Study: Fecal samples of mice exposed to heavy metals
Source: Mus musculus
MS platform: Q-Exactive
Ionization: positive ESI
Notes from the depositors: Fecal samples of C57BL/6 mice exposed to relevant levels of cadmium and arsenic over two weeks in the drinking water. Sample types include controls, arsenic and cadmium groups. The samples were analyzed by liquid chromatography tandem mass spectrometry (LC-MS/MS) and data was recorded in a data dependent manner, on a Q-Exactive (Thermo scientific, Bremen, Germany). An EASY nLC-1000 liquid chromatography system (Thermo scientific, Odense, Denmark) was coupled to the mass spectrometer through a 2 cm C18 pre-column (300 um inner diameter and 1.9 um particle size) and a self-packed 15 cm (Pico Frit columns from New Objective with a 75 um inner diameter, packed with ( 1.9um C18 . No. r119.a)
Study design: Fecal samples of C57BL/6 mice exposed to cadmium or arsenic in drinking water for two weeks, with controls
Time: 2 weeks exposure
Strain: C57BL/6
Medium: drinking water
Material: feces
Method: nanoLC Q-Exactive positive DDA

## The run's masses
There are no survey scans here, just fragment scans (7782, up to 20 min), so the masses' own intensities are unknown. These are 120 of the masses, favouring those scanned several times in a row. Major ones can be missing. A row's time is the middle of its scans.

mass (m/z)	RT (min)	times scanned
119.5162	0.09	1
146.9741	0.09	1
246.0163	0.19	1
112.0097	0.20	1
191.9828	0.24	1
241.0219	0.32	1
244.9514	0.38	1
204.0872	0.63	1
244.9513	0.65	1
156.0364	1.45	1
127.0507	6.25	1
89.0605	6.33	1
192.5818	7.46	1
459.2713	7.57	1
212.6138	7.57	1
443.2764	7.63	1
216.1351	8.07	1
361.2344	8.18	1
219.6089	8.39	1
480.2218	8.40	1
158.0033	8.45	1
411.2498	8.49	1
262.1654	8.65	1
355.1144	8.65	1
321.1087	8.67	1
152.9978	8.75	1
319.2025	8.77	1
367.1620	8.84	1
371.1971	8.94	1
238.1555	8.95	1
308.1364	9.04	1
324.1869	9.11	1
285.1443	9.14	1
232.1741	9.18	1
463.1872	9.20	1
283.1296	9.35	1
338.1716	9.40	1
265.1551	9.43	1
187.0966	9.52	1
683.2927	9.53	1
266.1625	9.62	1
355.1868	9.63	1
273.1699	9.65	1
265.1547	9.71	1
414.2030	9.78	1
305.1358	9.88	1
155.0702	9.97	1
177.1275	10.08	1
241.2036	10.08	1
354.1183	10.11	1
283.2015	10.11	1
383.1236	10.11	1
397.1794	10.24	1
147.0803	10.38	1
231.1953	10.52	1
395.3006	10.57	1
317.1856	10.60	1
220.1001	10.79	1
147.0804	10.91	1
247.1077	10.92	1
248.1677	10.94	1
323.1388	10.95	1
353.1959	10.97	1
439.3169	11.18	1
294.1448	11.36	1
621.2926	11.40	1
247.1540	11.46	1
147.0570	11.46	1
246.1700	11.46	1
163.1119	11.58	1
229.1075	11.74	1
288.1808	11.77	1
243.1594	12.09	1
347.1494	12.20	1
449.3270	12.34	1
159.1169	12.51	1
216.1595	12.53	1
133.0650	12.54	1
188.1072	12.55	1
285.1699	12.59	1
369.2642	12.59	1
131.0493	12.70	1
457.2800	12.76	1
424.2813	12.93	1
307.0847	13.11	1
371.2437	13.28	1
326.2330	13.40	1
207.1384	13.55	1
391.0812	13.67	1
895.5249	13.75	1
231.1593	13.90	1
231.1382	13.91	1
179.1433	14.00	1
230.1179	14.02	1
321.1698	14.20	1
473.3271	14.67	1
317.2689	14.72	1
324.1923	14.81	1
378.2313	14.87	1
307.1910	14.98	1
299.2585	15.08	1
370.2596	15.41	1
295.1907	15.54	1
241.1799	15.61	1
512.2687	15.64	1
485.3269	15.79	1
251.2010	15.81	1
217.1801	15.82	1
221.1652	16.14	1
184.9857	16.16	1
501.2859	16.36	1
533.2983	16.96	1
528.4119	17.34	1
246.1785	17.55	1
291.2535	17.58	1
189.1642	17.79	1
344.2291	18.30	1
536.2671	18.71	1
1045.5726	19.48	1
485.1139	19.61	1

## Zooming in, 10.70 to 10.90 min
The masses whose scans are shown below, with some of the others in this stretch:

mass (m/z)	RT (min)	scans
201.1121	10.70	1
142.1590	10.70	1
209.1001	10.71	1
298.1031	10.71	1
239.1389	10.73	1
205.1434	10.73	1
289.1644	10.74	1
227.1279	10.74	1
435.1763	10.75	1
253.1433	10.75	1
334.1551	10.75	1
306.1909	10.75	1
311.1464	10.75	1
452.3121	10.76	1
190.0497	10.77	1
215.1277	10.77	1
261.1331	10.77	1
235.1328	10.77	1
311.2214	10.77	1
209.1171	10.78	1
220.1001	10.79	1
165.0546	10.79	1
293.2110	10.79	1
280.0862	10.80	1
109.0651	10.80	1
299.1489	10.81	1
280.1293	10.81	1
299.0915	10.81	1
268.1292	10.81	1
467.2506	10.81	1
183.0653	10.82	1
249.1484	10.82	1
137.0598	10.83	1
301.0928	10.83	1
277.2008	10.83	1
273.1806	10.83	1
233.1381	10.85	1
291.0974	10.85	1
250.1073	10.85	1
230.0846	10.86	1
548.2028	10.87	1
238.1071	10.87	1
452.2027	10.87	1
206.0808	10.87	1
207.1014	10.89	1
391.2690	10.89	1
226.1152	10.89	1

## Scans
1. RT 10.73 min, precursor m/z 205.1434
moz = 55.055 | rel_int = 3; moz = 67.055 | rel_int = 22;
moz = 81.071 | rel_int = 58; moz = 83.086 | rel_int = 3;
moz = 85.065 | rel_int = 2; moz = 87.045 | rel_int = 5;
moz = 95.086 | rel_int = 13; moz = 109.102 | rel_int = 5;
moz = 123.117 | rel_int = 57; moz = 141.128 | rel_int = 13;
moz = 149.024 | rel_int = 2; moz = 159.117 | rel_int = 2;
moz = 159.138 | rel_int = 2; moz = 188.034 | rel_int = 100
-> Likely formula C10H20O4 ([M+H]+, ion C10H21O4+). Confidence 0.98.
Assigned peaks:
  141.128: C9H17O+ loss of CH2O2 + H2O
  123.117: C9H15+
  109.102: C8H13+
  95.086: C7H11+
  87.045: C4H7O2+
  81.071: C6H9+
  67.055: C5H7+
Candidates for C10H20O4 [M+H]+, with the chance of each:
  2,10-dihydroxydecanoic acid, O=C(O)C(O)CCCCCCCCO: 0.15
  not listed: 0.85

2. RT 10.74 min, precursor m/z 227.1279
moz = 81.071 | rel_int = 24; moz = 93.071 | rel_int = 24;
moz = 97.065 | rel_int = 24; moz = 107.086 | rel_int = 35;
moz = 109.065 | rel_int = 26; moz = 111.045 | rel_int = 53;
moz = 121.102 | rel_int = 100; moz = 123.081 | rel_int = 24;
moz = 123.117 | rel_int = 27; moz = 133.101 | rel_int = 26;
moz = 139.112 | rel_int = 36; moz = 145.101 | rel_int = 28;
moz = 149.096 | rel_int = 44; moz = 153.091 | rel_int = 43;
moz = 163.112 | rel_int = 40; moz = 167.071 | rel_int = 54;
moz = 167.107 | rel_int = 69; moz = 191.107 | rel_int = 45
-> Likely formula C12H18O4 ([M+H]+, ion C12H19O4+). Confidence 0.89.
Assigned peaks:
  191.107: C12H15O2+ loss of 2 H2O
  167.107: C10H15O2+ loss of C2H4O2
  167.071: C9H11O3+ loss of C3H8O
  163.112: C11H15O+ loss of CH2O2 + H2O
  153.091: C9H13O2+ loss of C3H6O2
  149.096: C10H13O+ loss of C2H6O3
  145.101: C11H13+
  139.112: C9H15O+ loss of C3H4O3
  133.101: C10H13+ loss of C2H6O4
  123.117: C9H15+
  123.081: C8H11O+
  121.102: C9H13+
  111.045: C6H7O2+
  109.065: C7H9O+
  107.086: C8H11+
  97.065: C6H9O+
  93.071: C7H9+
  81.071: C6H9+

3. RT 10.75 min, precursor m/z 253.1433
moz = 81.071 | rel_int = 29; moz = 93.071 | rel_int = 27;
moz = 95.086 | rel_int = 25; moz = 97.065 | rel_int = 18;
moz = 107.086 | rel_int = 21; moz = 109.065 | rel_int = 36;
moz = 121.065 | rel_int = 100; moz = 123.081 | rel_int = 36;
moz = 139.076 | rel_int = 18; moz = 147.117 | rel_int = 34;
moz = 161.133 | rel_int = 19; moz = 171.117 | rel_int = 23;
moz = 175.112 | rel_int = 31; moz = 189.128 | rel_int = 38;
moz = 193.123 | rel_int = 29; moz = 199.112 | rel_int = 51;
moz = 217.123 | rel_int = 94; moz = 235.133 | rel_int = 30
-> The ion is C14H21O4+. Confidence 1.00.
Assigned peaks:
  235.133: C14H19O3+ loss of H2O
  217.123: C14H17O2+ loss of 2 H2O
  199.112: C14H15O+ loss of 3 H2O
  193.123: C12H17O2+ loss of C2H4O2
  189.128: C13H17O+ loss of CH2O2 + H2O
  175.112: C12H15O+ loss of C2H6O3
  171.117: C13H15+
  161.133: C12H17+ loss of C2H4O4
  147.117: C11H15+
  139.076: C8H11O2+
  123.081: C8H11O+
  121.065: C8H9O+
  109.065: C7H9O+
  107.086: C8H11+
  97.065: C6H9O+
  95.086: C7H11+
  93.071: C7H9+
  81.071: C6H9+

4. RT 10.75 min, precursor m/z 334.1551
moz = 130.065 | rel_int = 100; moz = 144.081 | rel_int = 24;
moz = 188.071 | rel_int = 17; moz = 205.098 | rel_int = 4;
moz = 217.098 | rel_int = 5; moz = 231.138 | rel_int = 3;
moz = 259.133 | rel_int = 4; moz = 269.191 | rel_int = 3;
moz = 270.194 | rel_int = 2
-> Level 2: C20H19N3O2 | [M+H]+ | O=C(O)C(Cc1c[nH]c2ccccc12)NCc1c[nH]c2ccccc12.
Assigned peaks:
  217.098: C12H13N2O2+
  205.098: C11H13N2O2+
  188.071: C11H10NO2+ (*C(Cc1c[nH]c2ccccc12)C(=O)O)
  144.081: C10H10N+
  130.065: C9H8N+ indolylmethyl (quinolinium)

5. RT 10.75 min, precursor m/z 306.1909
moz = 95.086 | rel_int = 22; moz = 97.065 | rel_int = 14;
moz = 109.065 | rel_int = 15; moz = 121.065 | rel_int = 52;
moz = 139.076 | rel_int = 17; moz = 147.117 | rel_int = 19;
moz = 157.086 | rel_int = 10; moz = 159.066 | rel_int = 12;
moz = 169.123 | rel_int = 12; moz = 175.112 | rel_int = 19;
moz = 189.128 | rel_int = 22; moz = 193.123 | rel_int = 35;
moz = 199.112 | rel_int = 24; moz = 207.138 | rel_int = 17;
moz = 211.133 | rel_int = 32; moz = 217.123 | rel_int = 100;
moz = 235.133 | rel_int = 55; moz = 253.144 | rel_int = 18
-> Likely formula C14H24O6 ([M+NH4]+, ion C14H28NO6+). Confidence 0.98.
Assigned peaks:
  253.144: C14H21O4+ loss of 2 H2O + NH3
  235.133: C14H19O3+
  217.123: C14H17O2+
  211.133: C12H19O3+
  207.138: C13H19O2+
  193.123: C12H17O2+
  189.128: C13H17O+
  175.112: C12H15O+
  169.123: C10H17O2+
  159.066: C7H11O4+
  157.086: C8H13O3+
  147.117: C11H15+
  139.076: C8H11O2+
  121.065: C8H9O+
  109.065: C7H9O+
  97.065: C6H9O+
  95.086: C7H11+
Candidates for C14H24O6 [M+NH4]+, with the chance of each:
  3,10-dihydroxy-4,9-dimethyldodec-6-enedioic acid, CC(CC=CCC(C)C(O)CC(=O)O)C(O)CC(=O)O: 0.29
  not listed: 0.71

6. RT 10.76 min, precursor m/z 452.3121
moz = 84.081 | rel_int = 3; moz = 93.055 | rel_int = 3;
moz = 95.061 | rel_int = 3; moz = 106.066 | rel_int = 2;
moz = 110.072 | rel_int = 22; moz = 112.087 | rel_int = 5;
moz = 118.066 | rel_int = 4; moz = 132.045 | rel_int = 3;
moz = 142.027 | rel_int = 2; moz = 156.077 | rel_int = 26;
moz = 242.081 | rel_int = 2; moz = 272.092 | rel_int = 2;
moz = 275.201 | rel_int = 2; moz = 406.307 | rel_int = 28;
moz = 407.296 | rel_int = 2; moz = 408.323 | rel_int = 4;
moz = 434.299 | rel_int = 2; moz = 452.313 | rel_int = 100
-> Likely formula C24H41N3O5 ([M+H]+, ion C24H42N3O5+). Confidence 0.89. Class: Carboxylic acids and derivatives.
Assigned peaks:
  452.313: C24H42N3O5+ (precursor)
  408.323: C23H42N3O3+ loss of CO2
  406.307: C23H40N3O3+ loss of CH2O2
  275.201: C18H27O2+
  242.081: C14H12NO3+
  156.077: C6H10N3O2+
  132.045: C8H6NO+
  118.066: C8H8N+
  112.087: C5H10N3+
  110.072: C5H8N3+
  106.066: C7H8N+
  95.061: C5H7N2+
  93.055: C3H9O3+
  84.081: C5H10N+
Candidates for C24H41N3O5 [M+H]+, with the chance of each:
  O=C(O)CCCCCCCCCCCCCCCCC(=O)NC(Cc1cnc[nH]1)C(=O)O (in silico): 0.12
  O=C(CCCCCCCC1OC1CCCCCCCCO)NC(Cc1cnc[nH]1)C(=O)O (in silico): 0.04
  not listed: 0.84

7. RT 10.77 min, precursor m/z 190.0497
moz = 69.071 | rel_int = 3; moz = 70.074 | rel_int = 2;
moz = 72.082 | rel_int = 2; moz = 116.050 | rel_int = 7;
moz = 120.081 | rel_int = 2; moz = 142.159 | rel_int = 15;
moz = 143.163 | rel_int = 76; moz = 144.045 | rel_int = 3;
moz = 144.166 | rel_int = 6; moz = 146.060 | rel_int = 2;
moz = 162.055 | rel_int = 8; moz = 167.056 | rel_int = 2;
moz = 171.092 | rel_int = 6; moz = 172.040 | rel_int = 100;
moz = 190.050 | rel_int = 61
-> Likely formula C10H7NO3 ([M+H]+, ion C10H8NO3+). Confidence 0.93.
Assigned peaks:
  190.050: C10H8NO3+ (precursor)
  172.040: C10H6NO2+ loss of H2O
  162.055: C9H8NO2+ loss of CO
  116.050: C8H6N+ loss of C2H2O3

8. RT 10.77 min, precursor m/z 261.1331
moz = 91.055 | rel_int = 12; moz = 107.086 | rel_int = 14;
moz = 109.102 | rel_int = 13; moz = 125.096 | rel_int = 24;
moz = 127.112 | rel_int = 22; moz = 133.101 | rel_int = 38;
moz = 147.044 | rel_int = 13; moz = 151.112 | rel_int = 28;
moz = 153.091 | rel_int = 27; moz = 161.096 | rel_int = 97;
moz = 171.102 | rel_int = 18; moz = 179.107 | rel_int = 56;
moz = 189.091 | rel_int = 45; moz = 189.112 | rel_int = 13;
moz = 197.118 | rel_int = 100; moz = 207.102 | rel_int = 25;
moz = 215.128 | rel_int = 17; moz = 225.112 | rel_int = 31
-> Likely formula C12H20O6 ([M+H]+, ion C12H21O6+). Confidence 0.93.
Assigned peaks:
  225.112: C12H17O4+ loss of 2 H2O
  215.128: C11H19O4+ loss of CH2O2
  207.102: C12H15O3+ loss of 3 H2O
  197.118: C11H17O3+ loss of CH2O2 + H2O
  189.112: C9H17O4+ loss of C3H4O2
  189.091: C12H13O2+
  179.107: C11H15O2+
  171.102: C9H15O3+ loss of C3H6O3
  161.096: C11H13O+
  153.091: C9H13O2+
  151.112: C10H15O+
  147.044: C9H7O2+
  133.101: C10H13+
  127.112: C8H15O+
  125.096: C8H13O+
  109.102: C8H13+
  107.086: C8H11+
  91.055: C7H7+
Candidates for C12H20O6 [M+H]+, with the chance of each:
  O=C(O)CCCCCCCC(=O)CC(O)C(=O)O (in silico): 0.07
  8-[(2S,4S)-2,4-dihydroxy-3-oxooxolan-2-yl]octanoic acid, O=C(O)CCCCCCCC1(O)OCC(O)C1=O: 0.04
  not listed: 0.89

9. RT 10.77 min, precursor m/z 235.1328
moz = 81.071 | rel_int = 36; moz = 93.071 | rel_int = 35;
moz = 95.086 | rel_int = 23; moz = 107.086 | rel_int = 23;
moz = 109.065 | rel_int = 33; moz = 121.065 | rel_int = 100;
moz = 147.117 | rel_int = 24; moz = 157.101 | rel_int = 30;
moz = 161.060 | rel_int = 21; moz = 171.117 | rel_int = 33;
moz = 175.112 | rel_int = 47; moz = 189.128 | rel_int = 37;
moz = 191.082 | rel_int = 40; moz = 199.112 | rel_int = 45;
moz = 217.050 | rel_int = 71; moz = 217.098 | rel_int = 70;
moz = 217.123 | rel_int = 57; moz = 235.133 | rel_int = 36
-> The ion is C14H19O3+. Confidence 1.00.
Assigned peaks:
  235.133: C14H19O3+ (precursor)
  217.123: C14H17O2+ loss of H2O
  199.112: C14H15O+ loss of 2 H2O
  189.128: C13H17O+ loss of CH2O2
  175.112: C12H15O+ loss of C2H4O2
  171.117: C13H15+ loss of CH2O2 + H2O
  161.060: C10H9O2+ loss of C4H10O
  157.101: C12H13+ loss of C2H6O3
  147.117: C11H15+ loss of C3H4O3
  121.065: C8H9O+
  109.065: C7H9O+
  107.086: C8H11+
  95.086: C7H11+
  93.071: C7H9+
  81.071: C6H9+

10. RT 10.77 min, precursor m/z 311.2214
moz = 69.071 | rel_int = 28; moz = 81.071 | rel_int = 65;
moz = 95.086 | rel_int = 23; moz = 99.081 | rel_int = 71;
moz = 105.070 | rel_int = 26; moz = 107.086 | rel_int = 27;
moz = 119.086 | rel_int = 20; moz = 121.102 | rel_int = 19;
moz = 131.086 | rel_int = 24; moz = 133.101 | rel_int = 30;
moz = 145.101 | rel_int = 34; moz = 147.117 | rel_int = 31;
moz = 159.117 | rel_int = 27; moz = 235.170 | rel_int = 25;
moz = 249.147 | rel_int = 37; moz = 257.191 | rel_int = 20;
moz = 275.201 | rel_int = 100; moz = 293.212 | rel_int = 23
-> The ion is C18H31O4+. Confidence 1.00.
Assigned peaks:
  293.212: C18H29O3+ loss of H2O
  275.201: C18H27O2+ loss of 2 H2O
  257.191: C18H25O+ loss of 3 H2O
  235.170: C15H23O2+ loss of C3H8O2
  159.117: C12H15+
  147.117: C11H15+
  145.101: C11H13+
  133.101: C10H13+
  131.086: C10H11+
  121.102: C9H13+
  119.086: C9H11+
  107.086: C8H11+
  105.070: C8H9+
  99.081: C6H11O+
  95.086: C7H11+
  81.071: C6H9+
  69.071: C5H9+

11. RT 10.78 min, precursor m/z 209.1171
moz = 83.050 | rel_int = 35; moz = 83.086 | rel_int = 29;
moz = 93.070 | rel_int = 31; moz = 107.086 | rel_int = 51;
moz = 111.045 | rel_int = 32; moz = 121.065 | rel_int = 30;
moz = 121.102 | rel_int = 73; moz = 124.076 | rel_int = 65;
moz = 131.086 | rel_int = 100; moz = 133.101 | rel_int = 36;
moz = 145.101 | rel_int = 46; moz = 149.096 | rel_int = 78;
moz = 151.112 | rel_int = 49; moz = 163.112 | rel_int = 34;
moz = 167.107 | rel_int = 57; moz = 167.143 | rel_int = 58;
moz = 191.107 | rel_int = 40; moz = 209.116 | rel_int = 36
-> The ion is best explained as C12H17O3+.
Assigned peaks:
  191.107: C12H15O2+ loss of H2O
  167.107: C10H15O2+ loss of C2H2O
  163.112: C11H15O+ loss of CH2O2
  151.112: C10H15O+ loss of C2H2O2
  149.096: C10H13O+ loss of C2H4O2
  145.101: C11H13+ loss of CH2O2 + H2O
  133.101: C10H13+ loss of C2H4O3
  131.086: C10H11+ loss of C2H6O3
  121.102: C9H13+ loss of C3H4O3
  121.065: C8H9O+ loss of C4H8O2
  111.045: C6H7O2+ loss of C6H10O
  107.086: C8H11+
  93.070: C7H9+
  83.086: C6H11+
  83.050: C5H7O+

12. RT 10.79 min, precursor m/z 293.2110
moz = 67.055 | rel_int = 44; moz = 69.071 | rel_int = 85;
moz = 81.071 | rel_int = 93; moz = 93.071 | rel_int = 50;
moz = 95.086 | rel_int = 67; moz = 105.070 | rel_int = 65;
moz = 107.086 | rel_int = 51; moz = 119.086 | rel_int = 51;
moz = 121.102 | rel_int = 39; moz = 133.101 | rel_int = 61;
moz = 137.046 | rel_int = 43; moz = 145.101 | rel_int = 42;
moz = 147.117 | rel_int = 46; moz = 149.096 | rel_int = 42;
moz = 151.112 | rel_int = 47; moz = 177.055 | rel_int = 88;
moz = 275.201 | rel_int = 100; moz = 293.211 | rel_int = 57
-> The ion is C18H29O3+. Confidence 0.99.
Assigned peaks:
  293.211: C18H29O3+ (precursor)
  275.201: C18H27O2+ loss of H2O
  151.112: C10H15O+
  149.096: C10H13O+
  147.117: C11H15+
  145.101: C11H13+
  133.101: C10H13+
  121.102: C9H13+
  119.086: C9H11+
  107.086: C8H11+
  105.070: C8H9+
  95.086: C7H11+
  93.071: C7H9+
  81.071: C6H9+
  69.071: C5H9+
  67.055: C5H7+

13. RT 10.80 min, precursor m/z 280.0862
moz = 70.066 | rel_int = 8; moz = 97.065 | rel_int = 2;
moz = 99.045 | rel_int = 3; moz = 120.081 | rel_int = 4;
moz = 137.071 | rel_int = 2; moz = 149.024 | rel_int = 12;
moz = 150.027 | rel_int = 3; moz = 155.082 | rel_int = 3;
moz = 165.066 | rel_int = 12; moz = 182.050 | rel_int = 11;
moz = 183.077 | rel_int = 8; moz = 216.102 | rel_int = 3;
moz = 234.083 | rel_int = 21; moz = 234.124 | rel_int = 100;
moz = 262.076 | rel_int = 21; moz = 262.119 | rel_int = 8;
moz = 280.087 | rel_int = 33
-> Tentative composition C11H14N5O2S+. A better scan would help confirm this.

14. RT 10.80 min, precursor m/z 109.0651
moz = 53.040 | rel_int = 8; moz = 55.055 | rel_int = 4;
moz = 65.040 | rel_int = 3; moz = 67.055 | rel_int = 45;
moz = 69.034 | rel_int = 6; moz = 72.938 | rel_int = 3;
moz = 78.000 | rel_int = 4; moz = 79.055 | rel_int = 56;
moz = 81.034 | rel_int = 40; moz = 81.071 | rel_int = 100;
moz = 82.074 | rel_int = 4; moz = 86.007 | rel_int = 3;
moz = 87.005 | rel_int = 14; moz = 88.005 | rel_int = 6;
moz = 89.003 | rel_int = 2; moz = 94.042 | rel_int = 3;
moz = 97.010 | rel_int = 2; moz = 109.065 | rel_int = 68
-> The ion is C7H9O+. Confidence 1.00.
Assigned peaks:
  109.065: C7H9O+ (precursor)
  81.071: C6H9+ loss of CO
  81.034: C5H5O+ loss of C2H4
  79.055: C6H7+ loss of CH2O
  69.034: C4H5O+ loss of C3H4
  67.055: C5H7+ loss of C2H2O
  53.040: C4H5+ loss of C3H4O

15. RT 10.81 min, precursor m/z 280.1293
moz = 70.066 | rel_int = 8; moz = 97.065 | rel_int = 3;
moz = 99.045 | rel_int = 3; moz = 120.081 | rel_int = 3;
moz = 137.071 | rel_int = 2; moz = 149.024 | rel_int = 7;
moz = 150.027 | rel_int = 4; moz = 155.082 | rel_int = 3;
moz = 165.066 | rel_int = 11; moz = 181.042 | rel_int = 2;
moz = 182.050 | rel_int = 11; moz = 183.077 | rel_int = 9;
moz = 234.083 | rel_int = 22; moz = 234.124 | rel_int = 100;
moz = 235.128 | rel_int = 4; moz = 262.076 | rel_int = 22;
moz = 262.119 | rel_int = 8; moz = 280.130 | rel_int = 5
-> Tentative composition C13H18N3O4+. Confidence 0.51.
Assigned peaks:
  280.130: C13H18N3O4+ (precursor)
  262.119: C13H16N3O3+ loss of H2O
  234.124: C12H16N3O2+ loss of CH2O2
  183.077: C8H11N2O3+ loss of C5H7NO
  165.066: C8H9N2O2+
  149.024: C8H5O3+
  70.066: C4H8N+
Candidates for C13H17N3O4 [M+H]+, with the chance of each:
  Cc1nn(C)c(=O)c(C(=O)N2CCCC2C(=O)O)c1C: 0.30
  not listed: 0.70

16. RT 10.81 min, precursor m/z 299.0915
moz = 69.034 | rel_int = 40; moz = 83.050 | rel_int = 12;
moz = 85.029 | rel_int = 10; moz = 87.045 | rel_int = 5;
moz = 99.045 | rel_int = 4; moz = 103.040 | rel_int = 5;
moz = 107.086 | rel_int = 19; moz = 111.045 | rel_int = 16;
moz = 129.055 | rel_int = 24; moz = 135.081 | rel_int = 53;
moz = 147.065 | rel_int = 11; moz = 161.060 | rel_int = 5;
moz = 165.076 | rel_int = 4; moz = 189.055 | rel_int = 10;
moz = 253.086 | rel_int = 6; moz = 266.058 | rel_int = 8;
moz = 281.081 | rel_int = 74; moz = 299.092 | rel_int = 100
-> Tentative composition C17H15O5+. Confidence 0.81.
Assigned peaks:
  299.092: C17H15O5+ (precursor)
  281.081: C17H13O4+ loss of H2O
  266.058: C16H10O4+•
  253.086: C16H13O3+ loss of CH2O2
  189.055: C11H9O3+
  161.060: C10H9O2+
  135.081: C9H11O+
  129.055: C6H9O3+
  111.045: C6H7O2+
  103.040: C4H7O3+
  99.045: C5H7O2+
  87.045: C4H7O2+
  85.029: C4H5O2+
  83.050: C5H7O+
  69.034: C4H5O+

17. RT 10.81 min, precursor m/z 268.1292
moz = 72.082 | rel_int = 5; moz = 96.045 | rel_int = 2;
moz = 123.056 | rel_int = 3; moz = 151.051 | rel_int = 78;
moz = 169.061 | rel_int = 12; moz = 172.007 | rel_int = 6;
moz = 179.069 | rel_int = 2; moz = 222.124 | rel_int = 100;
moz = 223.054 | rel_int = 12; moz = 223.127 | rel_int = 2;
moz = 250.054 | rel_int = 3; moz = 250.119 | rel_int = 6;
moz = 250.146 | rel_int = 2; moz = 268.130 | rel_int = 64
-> Likely formula C12H17N3O4 ([M+H]+, ion C12H18N3O4+). Confidence 0.81. Class: Carboxylic acids and derivatives.
Assigned peaks:
  268.130: C12H18N3O4+ (precursor)
  250.119: C12H16N3O3+ loss of H2O
  222.124: C11H16N3O2+ loss of CH2O2
  169.061: C7H9N2O3+ loss of C5H9NO
  151.051: C7H7N2O2+
  72.082: C4H10N+

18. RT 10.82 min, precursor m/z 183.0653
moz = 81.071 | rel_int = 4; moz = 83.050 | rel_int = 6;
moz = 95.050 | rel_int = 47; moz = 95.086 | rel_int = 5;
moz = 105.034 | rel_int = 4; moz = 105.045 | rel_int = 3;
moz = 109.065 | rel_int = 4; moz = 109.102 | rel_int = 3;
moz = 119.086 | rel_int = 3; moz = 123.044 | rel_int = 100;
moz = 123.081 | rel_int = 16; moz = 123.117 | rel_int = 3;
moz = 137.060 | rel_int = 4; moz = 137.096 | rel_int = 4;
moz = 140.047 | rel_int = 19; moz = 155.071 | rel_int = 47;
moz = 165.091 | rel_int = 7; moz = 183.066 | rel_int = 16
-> Likely formula C9H10O4 ([M+H]+, ion C9H11O4+). Confidence 0.95.
Assigned peaks:
  183.066: C9H11O4+ (precursor)
  155.071: C8H11O3+ loss of CO
  140.047: C7H8O3+•
  137.060: C8H9O2+ loss of CH2O2
  123.044: C7H7O2+ loss of C2H4O2
  95.086: C7H11+ loss of C2O4
  95.050: C6H7O+ loss of C3H4O3
  83.050: C5H7O+
  81.071: C6H9+
Candidates for C9H10O4 [M+H]+, with the chance of each:
  Syringaldehyde, COc1cc(C=O)cc(OC)c1O: 0.28
  5-hydroxy-2,4-dimethoxybenzaldehyde, COc1cc(OC)c(C=O)cc1O: 0.03
  4-hydroxy-2,5-dimethoxybenzaldehyde, COc1cc(C=O)c(OC)cc1O: 0.03
  not listed: 0.66

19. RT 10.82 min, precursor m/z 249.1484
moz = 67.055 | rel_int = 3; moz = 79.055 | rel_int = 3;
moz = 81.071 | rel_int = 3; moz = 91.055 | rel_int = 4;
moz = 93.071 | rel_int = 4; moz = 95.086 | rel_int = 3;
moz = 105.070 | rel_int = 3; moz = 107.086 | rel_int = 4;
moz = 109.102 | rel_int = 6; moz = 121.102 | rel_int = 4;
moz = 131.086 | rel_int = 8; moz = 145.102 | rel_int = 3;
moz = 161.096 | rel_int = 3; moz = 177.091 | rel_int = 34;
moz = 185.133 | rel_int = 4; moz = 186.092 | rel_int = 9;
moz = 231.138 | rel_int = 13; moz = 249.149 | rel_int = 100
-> Tentative composition C15H21O3+. Confidence 0.81.
Assigned peaks:
  249.149: C15H21O3+ (precursor)
  231.138: C15H19O2+ loss of H2O
  185.133: C14H17+ loss of CH2O2 + H2O
  177.091: C11H13O2+ loss of C4H8O
  161.096: C11H13O+ loss of C4H8O2
  145.102: C11H13+
  131.086: C10H11+
  121.102: C9H13+
  109.102: C8H13+
  107.086: C8H11+
  105.070: C8H9+
  95.086: C7H11+
  93.071: C7H9+
  91.055: C7H7+
  81.071: C6H9+
  79.055: C6H7+
  67.055: C5H7+

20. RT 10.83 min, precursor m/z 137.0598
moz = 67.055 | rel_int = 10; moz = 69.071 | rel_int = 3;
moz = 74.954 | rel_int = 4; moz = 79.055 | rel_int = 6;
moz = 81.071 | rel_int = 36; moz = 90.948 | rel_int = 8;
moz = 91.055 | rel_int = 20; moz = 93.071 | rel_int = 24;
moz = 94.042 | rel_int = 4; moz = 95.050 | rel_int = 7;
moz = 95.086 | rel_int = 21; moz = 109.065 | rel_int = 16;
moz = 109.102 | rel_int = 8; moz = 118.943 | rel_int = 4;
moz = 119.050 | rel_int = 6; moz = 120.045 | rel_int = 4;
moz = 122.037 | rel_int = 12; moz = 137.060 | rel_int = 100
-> The ion is C8H9O2+. Confidence 1.00.
Assigned peaks:
  137.060: C8H9O2+ (precursor)
  122.037: C7H6O2+•
  119.050: C8H7O+ loss of H2O
  109.065: C7H9O+ loss of CO
  95.050: C6H7O+ loss of C2H2O
  94.042: C6H6O+•
  93.071: C7H9+ loss of CO2
  91.055: C7H7+ loss of CH2O2
  81.071: C6H9+ loss of C2O2
  79.055: C6H7+ loss of C2H2O2
  67.055: C5H7+ loss of C3H2O2

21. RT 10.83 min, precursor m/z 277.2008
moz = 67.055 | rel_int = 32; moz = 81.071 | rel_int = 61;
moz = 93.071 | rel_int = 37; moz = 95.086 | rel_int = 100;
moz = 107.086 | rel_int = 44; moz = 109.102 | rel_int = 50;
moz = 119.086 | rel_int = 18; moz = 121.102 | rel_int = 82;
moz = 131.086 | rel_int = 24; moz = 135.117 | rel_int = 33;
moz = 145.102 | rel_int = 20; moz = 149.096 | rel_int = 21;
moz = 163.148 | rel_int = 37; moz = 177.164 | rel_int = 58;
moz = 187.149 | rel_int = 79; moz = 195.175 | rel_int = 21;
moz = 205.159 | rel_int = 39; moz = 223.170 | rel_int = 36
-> Likely formula C14H28O5 ([M+H]+, ion C14H29O5+). Confidence 1.00.
Assigned peaks:
  223.170: C14H23O2+ loss of 3 H2O
  205.159: C14H21O+
  195.175: C13H23O+
  187.149: C14H19+
  177.164: C13H21+
  163.148: C12H19+
  149.096: C10H13O+
  145.102: C11H13+
  135.117: C10H15+
  131.086: C10H11+
  121.102: C9H13+
  119.086: C9H11+
  109.102: C8H13+
  107.086: C8H11+
  95.086: C7H11+
  93.071: C7H9+
  81.071: C6H9+
  67.055: C5H7+

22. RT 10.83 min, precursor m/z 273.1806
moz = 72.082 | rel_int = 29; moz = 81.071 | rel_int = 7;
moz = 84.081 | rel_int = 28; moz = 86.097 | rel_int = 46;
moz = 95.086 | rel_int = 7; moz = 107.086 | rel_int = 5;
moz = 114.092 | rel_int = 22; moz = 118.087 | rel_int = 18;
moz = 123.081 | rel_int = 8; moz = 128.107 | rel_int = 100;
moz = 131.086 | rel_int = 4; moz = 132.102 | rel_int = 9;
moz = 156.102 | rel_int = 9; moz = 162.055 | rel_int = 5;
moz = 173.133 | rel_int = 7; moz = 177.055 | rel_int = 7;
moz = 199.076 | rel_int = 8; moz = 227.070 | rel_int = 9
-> Likely formula C13H24N2O4 ([M+H]+, ion C13H25N2O4+). Confidence 0.95. Class: Carboxylic acids and derivatives.
Assigned peaks:
  156.102: C8H14NO2+
  132.102: C6H14NO2+
  131.086: C10H11+
  128.107: C7H14NO+
  123.081: C8H11O+
  118.087: C5H12NO2+
  114.092: C6H12NO+
  107.086: C8H11+
  95.086: C7H11+
  86.097: C5H12N+
  84.081: C5H10N+
  81.071: C6H9+
  72.082: C4H10N+

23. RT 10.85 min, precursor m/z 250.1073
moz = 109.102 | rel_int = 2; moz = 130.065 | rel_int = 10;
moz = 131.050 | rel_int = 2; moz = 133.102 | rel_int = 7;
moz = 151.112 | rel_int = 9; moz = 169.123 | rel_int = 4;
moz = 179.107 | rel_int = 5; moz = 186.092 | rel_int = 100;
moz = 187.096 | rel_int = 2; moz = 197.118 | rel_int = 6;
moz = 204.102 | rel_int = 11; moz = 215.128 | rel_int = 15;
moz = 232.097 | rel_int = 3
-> Tentative composition C13H16NO4+. Confidence 0.71.
Assigned peaks:
  204.102: C12H14NO2+ loss of CH2O2
  186.092: C12H12NO+ loss of CH2O2 + H2O
  179.107: C11H15O2+ loss of C2HNO2
  151.112: C10H15O+ loss of C3HNO3
  133.102: C10H13+
  130.065: C9H8N+

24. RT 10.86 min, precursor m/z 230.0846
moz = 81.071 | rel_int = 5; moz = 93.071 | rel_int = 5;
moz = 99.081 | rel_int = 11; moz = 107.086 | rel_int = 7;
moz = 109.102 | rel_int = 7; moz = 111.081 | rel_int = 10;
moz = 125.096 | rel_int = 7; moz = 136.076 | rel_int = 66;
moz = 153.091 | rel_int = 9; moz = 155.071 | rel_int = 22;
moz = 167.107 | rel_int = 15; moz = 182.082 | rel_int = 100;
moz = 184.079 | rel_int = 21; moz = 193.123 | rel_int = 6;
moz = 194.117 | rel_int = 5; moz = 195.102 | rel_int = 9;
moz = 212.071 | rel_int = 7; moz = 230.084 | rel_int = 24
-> Likely formula C10H15NO3S ([M+H]+, ion C10H16NO3S+). Confidence 0.85. Class: Carboxylic acids and derivatives.
Assigned peaks:
  230.084: C10H16NO3S+ (precursor)
  182.082: C9H12NO3+ loss of CH4S
  167.107: C10H15O2+ loss of HNOS
  155.071: C8H11O3+ loss of C2H5NS
  153.091: C9H13O2+ loss of CH3NOS
  136.076: C8H10NO+ loss of C2H6O2S
  125.096: C8H13O+
  111.081: C7H11O+
  109.102: C8H13+
  107.086: C8H11+
  99.081: C6H11O+
  93.071: C7H9+
  81.071: C6H9+

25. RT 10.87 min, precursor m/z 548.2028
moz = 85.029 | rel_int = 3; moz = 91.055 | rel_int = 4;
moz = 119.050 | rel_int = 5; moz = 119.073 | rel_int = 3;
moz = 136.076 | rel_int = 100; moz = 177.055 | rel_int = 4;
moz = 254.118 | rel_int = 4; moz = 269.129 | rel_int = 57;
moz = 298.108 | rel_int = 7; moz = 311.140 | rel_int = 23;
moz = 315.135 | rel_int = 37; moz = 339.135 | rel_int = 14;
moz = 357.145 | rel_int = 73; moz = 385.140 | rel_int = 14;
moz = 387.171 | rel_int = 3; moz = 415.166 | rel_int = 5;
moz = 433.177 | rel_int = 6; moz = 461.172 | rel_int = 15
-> Likely formula C29H29N3O8 ([M+H]+, ion C29H30N3O8+). Confidence 0.96.
Assigned peaks:
  461.172: C26H25N2O6+ loss of C3H5NO2
  433.177: C25H25N2O5+
  415.166: C25H23N2O4+
  385.140: C20H21N2O6+
  357.145: C19H21N2O5+
  339.135: C19H19N2O4+
  315.135: C17H19N2O4+
  311.140: C18H19N2O3+
  298.108: C17H16NO4+
  269.129: C16H17N2O2+
  177.055: C10H9O3+
  136.076: C8H10NO+
  119.050: C8H7O+
  91.055: C7H7+
Candidates for C29H29N3O8 [M+H]+, with the chance of each:
  CC(=O)NC1Cc2ccc(cc2)Oc2cc(ccc2O)CC(C(=O)O)N=C(O)C(Cc2ccc(O)cc2)N=C1O: 0.18
  CC(=O)NC1Cc2cccc(c2)Oc2cc(ccc2O)CC(C(=O)O)NC(=O)C(Cc2ccc(O)cc2)NC1=O: 0.15
  not listed: 0.67

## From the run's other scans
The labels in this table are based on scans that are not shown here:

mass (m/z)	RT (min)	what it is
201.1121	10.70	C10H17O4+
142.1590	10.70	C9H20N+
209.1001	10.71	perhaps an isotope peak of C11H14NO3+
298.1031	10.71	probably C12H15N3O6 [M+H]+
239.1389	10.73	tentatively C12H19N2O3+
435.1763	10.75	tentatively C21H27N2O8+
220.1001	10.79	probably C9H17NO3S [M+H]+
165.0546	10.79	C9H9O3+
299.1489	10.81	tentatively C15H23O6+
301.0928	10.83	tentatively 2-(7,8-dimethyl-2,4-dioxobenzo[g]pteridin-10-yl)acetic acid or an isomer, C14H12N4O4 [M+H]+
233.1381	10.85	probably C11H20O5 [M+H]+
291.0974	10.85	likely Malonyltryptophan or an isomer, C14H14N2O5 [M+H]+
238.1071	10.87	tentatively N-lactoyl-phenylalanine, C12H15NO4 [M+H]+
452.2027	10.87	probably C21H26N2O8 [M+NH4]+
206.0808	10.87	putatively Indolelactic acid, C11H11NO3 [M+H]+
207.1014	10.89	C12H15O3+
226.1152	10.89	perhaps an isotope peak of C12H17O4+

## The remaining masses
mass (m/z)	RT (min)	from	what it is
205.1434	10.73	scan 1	probably C10H20O4 [M+H]+
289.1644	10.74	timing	probably [M+H]+ of the molecule that gives 306.1909 (C14H24O6)
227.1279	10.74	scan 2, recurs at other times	probably C12H18O4 [M+H]+ (perhaps background, or a peak's tail)
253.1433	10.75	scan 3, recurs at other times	C14H21O4+ (perhaps background, or a peak's tail)
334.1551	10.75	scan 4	putatively O=C(O)C(Cc1c[nH]c2ccccc12)NCc1c[nH]c2ccccc12, C20H19N3O2 [M+H]+
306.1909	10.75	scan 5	probably C14H24O6 [M+NH4]+
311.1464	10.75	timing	probably [M+Na]+ of the molecule that gives 306.1909 (C14H24O6)
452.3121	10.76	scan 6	probably C24H41N3O5 [M+H]+
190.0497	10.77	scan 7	probably C10H7NO3 [M+H]+
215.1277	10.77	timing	probably [M+H-H2O]+ of the molecule that gives 233.1381 (C11H20O5)
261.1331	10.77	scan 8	probably C12H20O6 [M+H]+
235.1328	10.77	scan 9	C14H19O3+
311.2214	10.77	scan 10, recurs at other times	C18H31O4+ (perhaps background, or a peak's tail)
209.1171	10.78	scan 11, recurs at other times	C12H17O3+ (perhaps background, or a peak's tail)
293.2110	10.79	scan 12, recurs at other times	C18H29O3+ (perhaps background, or a peak's tail)
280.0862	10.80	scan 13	tentatively C11H14N5O2S+
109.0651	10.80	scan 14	C7H9O+
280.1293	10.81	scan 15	tentatively C13H18N3O4+
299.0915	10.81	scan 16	tentatively C17H15O5+
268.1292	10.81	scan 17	probably C12H17N3O4 [M+H]+
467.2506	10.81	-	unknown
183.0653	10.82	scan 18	probably C9H10O4 [M+H]+
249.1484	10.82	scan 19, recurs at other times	tentatively C15H21O3+ (perhaps background, or a peak's tail)
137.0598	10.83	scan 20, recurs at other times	C8H9O2+ (perhaps background, or a peak's tail)
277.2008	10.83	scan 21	probably C14H28O5 [M+H]+
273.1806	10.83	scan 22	probably C13H24N2O4 [M+H]+
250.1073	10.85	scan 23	tentatively C13H16NO4+
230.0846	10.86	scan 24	probably C10H15NO3S [M+H]+
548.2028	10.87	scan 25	probably C29H29N3O8 [M+H]+
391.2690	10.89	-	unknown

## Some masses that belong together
- At 10.75 min, 3 masses probably come from one molecule, C14H24O6: 306.1909 [M+NH4]+, 289.1644 [M+H]+ and 311.1464 [M+Na]+.
- At 10.85 min, 2 masses probably come from one molecule, C11H20O5: 233.1381 [M+H]+ and 215.1277 [M+H-H2O]+.